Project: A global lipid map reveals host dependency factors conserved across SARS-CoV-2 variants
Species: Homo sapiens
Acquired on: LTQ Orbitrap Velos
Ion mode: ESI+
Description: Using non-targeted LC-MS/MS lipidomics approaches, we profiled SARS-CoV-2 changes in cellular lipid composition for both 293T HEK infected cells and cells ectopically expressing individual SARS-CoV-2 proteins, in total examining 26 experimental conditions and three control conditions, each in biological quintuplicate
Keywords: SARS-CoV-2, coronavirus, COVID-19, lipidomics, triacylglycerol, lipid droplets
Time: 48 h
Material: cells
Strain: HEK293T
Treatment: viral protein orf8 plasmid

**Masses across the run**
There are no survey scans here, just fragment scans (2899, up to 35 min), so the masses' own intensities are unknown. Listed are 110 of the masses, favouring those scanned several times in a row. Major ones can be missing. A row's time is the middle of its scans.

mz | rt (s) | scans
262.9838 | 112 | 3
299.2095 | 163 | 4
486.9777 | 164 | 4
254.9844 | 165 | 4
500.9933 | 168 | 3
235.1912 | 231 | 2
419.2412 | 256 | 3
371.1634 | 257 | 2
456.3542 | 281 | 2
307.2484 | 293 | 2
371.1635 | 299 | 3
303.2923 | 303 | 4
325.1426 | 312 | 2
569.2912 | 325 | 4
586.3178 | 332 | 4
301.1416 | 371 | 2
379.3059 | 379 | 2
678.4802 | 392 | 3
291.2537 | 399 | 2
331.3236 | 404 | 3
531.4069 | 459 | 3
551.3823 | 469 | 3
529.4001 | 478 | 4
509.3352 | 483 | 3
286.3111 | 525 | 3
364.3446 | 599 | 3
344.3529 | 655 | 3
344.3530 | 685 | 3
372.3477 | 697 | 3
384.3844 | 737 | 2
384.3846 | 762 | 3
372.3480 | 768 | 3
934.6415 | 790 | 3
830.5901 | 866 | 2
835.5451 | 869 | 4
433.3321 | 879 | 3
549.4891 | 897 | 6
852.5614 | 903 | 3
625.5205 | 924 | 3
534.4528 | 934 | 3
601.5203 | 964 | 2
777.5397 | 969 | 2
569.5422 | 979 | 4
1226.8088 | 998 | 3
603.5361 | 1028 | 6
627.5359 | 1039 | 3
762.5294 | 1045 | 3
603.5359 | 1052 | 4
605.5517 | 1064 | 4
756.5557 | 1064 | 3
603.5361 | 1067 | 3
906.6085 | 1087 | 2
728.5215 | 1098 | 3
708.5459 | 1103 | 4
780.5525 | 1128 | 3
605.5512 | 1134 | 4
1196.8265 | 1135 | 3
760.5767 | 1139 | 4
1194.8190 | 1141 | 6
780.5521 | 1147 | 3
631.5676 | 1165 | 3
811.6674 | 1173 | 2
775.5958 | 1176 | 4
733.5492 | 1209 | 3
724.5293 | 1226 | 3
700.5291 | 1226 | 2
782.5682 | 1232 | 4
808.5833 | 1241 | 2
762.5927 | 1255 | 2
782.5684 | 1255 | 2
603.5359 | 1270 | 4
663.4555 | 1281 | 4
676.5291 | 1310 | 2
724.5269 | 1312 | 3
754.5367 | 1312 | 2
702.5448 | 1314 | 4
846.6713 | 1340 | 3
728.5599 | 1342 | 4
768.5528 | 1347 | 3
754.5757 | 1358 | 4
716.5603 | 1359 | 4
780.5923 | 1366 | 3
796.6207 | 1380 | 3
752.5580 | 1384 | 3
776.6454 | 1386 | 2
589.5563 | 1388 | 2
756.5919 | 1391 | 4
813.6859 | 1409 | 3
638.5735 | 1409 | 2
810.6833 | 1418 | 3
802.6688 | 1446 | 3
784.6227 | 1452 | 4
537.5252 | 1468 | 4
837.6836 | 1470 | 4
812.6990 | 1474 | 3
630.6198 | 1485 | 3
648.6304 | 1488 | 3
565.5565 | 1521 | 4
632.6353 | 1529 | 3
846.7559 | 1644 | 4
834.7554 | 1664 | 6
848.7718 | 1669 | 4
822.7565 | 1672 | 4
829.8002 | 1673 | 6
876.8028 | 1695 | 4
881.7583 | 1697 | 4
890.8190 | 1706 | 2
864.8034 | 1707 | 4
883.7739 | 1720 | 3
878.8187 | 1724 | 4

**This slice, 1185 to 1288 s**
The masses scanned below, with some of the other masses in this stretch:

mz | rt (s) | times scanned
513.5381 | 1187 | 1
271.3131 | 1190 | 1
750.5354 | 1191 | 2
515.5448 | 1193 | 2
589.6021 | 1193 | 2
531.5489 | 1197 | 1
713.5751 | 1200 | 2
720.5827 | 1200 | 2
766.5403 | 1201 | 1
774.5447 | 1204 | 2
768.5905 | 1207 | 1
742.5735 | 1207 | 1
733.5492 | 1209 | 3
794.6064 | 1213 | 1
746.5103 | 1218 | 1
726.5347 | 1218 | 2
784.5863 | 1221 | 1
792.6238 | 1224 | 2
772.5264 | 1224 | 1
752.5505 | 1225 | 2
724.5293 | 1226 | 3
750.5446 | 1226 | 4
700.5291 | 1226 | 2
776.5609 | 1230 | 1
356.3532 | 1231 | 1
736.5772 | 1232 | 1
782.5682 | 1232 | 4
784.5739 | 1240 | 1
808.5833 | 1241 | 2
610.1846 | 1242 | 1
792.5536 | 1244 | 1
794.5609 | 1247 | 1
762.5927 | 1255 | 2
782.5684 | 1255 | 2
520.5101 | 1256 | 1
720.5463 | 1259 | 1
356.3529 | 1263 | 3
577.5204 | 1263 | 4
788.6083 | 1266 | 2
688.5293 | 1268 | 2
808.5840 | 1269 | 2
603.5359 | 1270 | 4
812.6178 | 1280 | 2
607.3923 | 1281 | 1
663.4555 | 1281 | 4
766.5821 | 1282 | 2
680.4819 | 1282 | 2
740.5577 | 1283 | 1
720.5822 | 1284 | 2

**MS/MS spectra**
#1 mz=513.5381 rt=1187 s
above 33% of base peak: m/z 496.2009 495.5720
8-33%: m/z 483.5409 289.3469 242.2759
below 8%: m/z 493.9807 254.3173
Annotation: Reads as inorganic or metal-containing ion. (p = 0.80)

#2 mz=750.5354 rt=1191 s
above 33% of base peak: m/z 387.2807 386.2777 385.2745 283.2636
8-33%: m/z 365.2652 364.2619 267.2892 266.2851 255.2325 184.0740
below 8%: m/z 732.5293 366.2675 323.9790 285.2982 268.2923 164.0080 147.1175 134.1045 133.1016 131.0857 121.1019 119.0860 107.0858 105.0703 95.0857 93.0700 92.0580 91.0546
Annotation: Fragments with one fitting formula: 105.0703 C8H9+, 95.0857 C7H11+, 93.0700 C7H9+. No confident formula. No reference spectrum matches.

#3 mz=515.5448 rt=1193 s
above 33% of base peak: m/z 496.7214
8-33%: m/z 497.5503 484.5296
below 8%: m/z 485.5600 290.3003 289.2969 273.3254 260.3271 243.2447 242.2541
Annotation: Reads as inorganic or metal-containing ion. A better scan would help confirm this. (p = 0.78)

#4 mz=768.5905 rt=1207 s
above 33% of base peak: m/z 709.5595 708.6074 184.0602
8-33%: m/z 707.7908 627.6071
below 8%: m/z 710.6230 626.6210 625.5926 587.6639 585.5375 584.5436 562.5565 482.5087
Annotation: Ion formula probably C44H83NO7P+. (p = 0.80). Class: Glycerophospholipids. A better scan would help confirm this.
Assigned peaks: 184.0602 C8H10NO4+ | 585.5375 C36H74O3P+ (loss of C8H9NO4) | 627.6071 C43H79O2+ (loss of CH4NO5P)

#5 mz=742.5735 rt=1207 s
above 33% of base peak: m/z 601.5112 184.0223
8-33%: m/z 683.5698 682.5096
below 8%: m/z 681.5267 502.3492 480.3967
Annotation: Ion formula probably C42H81NO7P+. A better scan would help confirm this. (p = 0.59)

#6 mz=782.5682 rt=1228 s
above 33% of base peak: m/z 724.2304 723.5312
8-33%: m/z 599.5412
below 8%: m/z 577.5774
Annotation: A weak lead: PC 34:1, C42H82NO8P, [M+Na]+. (p = 0.67).
Assigned peaks: 599.5412 C40H71O3+ | 723.5312 C40H77NaO7P+ (loss of C2H5NO)

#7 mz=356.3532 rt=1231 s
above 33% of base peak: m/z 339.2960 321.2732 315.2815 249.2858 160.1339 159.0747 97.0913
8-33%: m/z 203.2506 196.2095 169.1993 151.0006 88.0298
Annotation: Ion formula C22H46NO2+; adduct and structure open. Much of the strong signal is not assigned to this ion.

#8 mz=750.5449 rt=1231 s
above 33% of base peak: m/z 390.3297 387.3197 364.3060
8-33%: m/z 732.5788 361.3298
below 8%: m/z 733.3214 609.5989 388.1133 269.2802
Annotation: Ion formula probably C43H77NO7P+.

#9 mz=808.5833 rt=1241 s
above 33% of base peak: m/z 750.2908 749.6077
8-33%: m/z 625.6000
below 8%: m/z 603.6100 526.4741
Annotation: Ion formula C44H84NNaO8P+; adduct and structure open. A better scan would help confirm this.

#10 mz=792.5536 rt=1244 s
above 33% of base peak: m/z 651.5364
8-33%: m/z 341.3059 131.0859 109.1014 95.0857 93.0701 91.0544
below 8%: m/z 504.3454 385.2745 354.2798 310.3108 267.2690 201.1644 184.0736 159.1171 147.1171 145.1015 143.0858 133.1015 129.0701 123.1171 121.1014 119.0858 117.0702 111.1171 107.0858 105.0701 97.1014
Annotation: phosphatidylethanolamine; PE 40:6; C45H78NO8P; [M+H]+.
Assigned peaks: 91.0544 C7H7+ | 93.0701 C7H9+ | 95.0857 C7H11+ | 97.1014 C7H13+ | 105.0701 C8H9+ | 107.0858 C8H11+ | 109.1014 C8H13+ | 117.0702 C9H9+ | 119.0858 C9H11+ | 121.1014 C9H13+ | 123.1171 C9H15+ | 131.0859 C10H11+ | 133.1015 C10H13+ | 145.1015 C11H13+ | 267.2690 C18H35O+ | 341.3059 C21H41O3+ | 354.2798 C24H36NO+ | 385.2745 C25H37O3+ | 504.3454 C26H51NO6P+ | 651.5364 C43H71O4+ (loss of C2H8NO4P)

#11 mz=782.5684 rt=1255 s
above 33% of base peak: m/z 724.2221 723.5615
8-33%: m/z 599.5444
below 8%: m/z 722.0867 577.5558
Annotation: Ion formula probably C42H82NNaO8P+.

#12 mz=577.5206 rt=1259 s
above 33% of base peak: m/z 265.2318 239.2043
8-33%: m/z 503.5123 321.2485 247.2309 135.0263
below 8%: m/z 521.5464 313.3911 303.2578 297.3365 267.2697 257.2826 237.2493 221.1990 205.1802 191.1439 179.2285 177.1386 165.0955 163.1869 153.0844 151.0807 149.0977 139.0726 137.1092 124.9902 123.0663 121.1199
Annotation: Ion formula probably C37H69O4+. A better scan would help confirm this. Much of the strong signal is not assigned to this ion.

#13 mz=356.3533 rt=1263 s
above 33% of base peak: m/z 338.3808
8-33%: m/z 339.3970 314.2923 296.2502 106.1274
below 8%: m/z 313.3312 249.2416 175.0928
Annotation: Ion formula probably C22H46NO2+. Much of the strong signal is not assigned to this ion.

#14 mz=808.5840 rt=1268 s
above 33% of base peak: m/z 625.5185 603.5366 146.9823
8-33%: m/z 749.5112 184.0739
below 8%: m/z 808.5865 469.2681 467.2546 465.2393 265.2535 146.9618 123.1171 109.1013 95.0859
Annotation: Likely formula C44H84NO8P ([M+Na]+, ion C44H84NNaO8P+). (p = 0.70).
Assigned peaks: 146.9823 C2H5NaO4P+ | 603.5366 C39H71O4+ | 749.5112 C41H75NaO8P+ (loss of C3H9N) | 808.5865 C44H84NNaO8P+ (precursor)

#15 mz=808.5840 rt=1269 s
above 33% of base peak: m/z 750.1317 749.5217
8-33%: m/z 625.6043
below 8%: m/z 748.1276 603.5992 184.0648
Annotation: Ion formula probably C44H84NNaO8P+. Much of the strong signal is not assigned to this ion.

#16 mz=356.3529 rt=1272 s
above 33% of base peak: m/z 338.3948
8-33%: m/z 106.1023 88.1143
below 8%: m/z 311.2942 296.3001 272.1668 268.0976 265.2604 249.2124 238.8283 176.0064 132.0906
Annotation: Ion formula C22H46NO2+; adduct and structure open. Much of the strong signal is not assigned to this ion.

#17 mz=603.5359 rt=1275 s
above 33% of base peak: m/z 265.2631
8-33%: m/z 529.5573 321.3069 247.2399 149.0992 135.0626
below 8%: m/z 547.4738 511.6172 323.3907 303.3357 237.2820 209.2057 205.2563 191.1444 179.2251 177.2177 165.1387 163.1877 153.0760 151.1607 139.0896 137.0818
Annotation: Ion formula probably C39H71O4+. Much of the strong signal is not assigned to this ion.

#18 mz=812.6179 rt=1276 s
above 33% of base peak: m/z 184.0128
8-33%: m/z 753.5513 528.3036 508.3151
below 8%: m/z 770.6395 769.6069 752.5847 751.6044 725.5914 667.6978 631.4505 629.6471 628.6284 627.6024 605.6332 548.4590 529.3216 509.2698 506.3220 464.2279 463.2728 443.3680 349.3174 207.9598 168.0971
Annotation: Ion formula probably C46H87NO8P+. (p = 0.58)

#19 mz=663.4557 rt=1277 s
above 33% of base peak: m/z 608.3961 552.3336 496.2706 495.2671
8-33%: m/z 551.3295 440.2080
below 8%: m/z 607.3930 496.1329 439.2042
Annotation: [M+H]+ of C42H63O4P, probably Tris(2,4-di-tert-butylphenyl)phosphate, CC(C)(C)c1ccc(OP(=O)(Oc2ccc(C(C)(C)C)cc2C(C)(C)C)Oc2ccc(C(C)(C)C)cc2C(C)(C)C)c(C(C)(C)C)c1.

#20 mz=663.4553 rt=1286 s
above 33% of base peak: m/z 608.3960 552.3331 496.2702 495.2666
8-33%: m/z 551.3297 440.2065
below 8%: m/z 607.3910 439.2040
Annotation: [M+H]+ of C42H63O4P, probably Tris(2,4-di-tert-butylphenyl)phosphate, CC(C)(C)c1ccc(OP(=O)(Oc2ccc(C(C)(C)C)cc2C(C)(C)C)Oc2ccc(C(C)(C)C)cc2C(C)(C)C)c(C(C)(C)C)c1.

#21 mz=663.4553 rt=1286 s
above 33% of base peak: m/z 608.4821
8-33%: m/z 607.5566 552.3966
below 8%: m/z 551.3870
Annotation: Ion formula C42H64O4P+; adduct and structure open. A better scan would help confirm this.

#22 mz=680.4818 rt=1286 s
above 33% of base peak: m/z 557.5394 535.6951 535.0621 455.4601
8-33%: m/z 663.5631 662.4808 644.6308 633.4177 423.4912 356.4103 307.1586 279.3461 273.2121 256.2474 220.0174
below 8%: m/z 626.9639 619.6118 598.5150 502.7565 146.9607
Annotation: Ion formula C42H67NO4P+; adduct and structure open. This ion alone may not settle the call. Much of the strong signal is not assigned to this ion.

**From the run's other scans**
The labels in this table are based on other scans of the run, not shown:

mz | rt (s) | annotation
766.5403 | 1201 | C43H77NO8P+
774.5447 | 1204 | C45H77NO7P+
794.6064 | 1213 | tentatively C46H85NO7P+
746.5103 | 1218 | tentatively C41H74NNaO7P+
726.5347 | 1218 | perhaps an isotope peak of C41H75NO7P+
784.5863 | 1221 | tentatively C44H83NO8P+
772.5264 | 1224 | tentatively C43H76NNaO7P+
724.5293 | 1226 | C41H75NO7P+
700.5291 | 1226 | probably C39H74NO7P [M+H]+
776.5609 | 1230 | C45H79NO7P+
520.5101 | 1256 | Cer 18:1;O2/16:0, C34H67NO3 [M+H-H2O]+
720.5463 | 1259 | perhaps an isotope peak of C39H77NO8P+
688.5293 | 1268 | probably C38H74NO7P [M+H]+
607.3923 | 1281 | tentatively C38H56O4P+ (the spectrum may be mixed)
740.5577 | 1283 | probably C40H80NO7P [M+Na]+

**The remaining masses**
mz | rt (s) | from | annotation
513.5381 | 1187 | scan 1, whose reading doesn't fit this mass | no label
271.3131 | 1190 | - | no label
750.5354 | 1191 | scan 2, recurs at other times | no label (perhaps background, or a peak's tail)
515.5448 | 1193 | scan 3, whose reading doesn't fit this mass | no label
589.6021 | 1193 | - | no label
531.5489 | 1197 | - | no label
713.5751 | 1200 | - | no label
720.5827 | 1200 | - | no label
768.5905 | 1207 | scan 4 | tentatively C44H83NO7P+
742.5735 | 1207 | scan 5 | tentatively C42H81NO7P+
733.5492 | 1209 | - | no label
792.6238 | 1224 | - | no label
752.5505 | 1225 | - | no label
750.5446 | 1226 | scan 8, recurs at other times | tentatively C43H77NO7P+ (perhaps background, or a peak's tail)
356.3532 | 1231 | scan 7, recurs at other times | probably C22H46NO2+ (the spectrum may be mixed) (perhaps background, or a peak's tail)
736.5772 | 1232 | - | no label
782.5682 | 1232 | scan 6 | tentatively PC 34:1, C42H82NO8P [M+Na]+
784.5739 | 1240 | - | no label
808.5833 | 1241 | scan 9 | probably C44H84NNaO8P+
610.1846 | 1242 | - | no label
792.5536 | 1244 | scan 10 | PE 40:6, C45H78NO8P [M+H]+
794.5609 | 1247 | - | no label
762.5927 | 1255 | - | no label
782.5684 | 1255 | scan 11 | tentatively C42H82NNaO8P+
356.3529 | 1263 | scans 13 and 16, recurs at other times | tentatively C22H46NO2+ (the spectrum may be mixed) (perhaps background, or a peak's tail)
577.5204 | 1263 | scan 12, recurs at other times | tentatively C37H69O4+ (the spectrum may be mixed) (perhaps background, or a peak's tail)
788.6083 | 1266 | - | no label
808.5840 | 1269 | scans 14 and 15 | probably C44H84NO8P [M+Na]+
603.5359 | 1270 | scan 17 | tentatively C39H71O4+ (the spectrum may be mixed)
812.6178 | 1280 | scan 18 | tentatively C46H87NO8P+
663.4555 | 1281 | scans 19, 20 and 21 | likely Tris(2,4-di-tert-butylphenyl)phosphate, C42H63O4P [M+H]+, usually a lab contaminant
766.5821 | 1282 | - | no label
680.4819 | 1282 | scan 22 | probably C42H67NO4P+ (the spectrum may be mixed)
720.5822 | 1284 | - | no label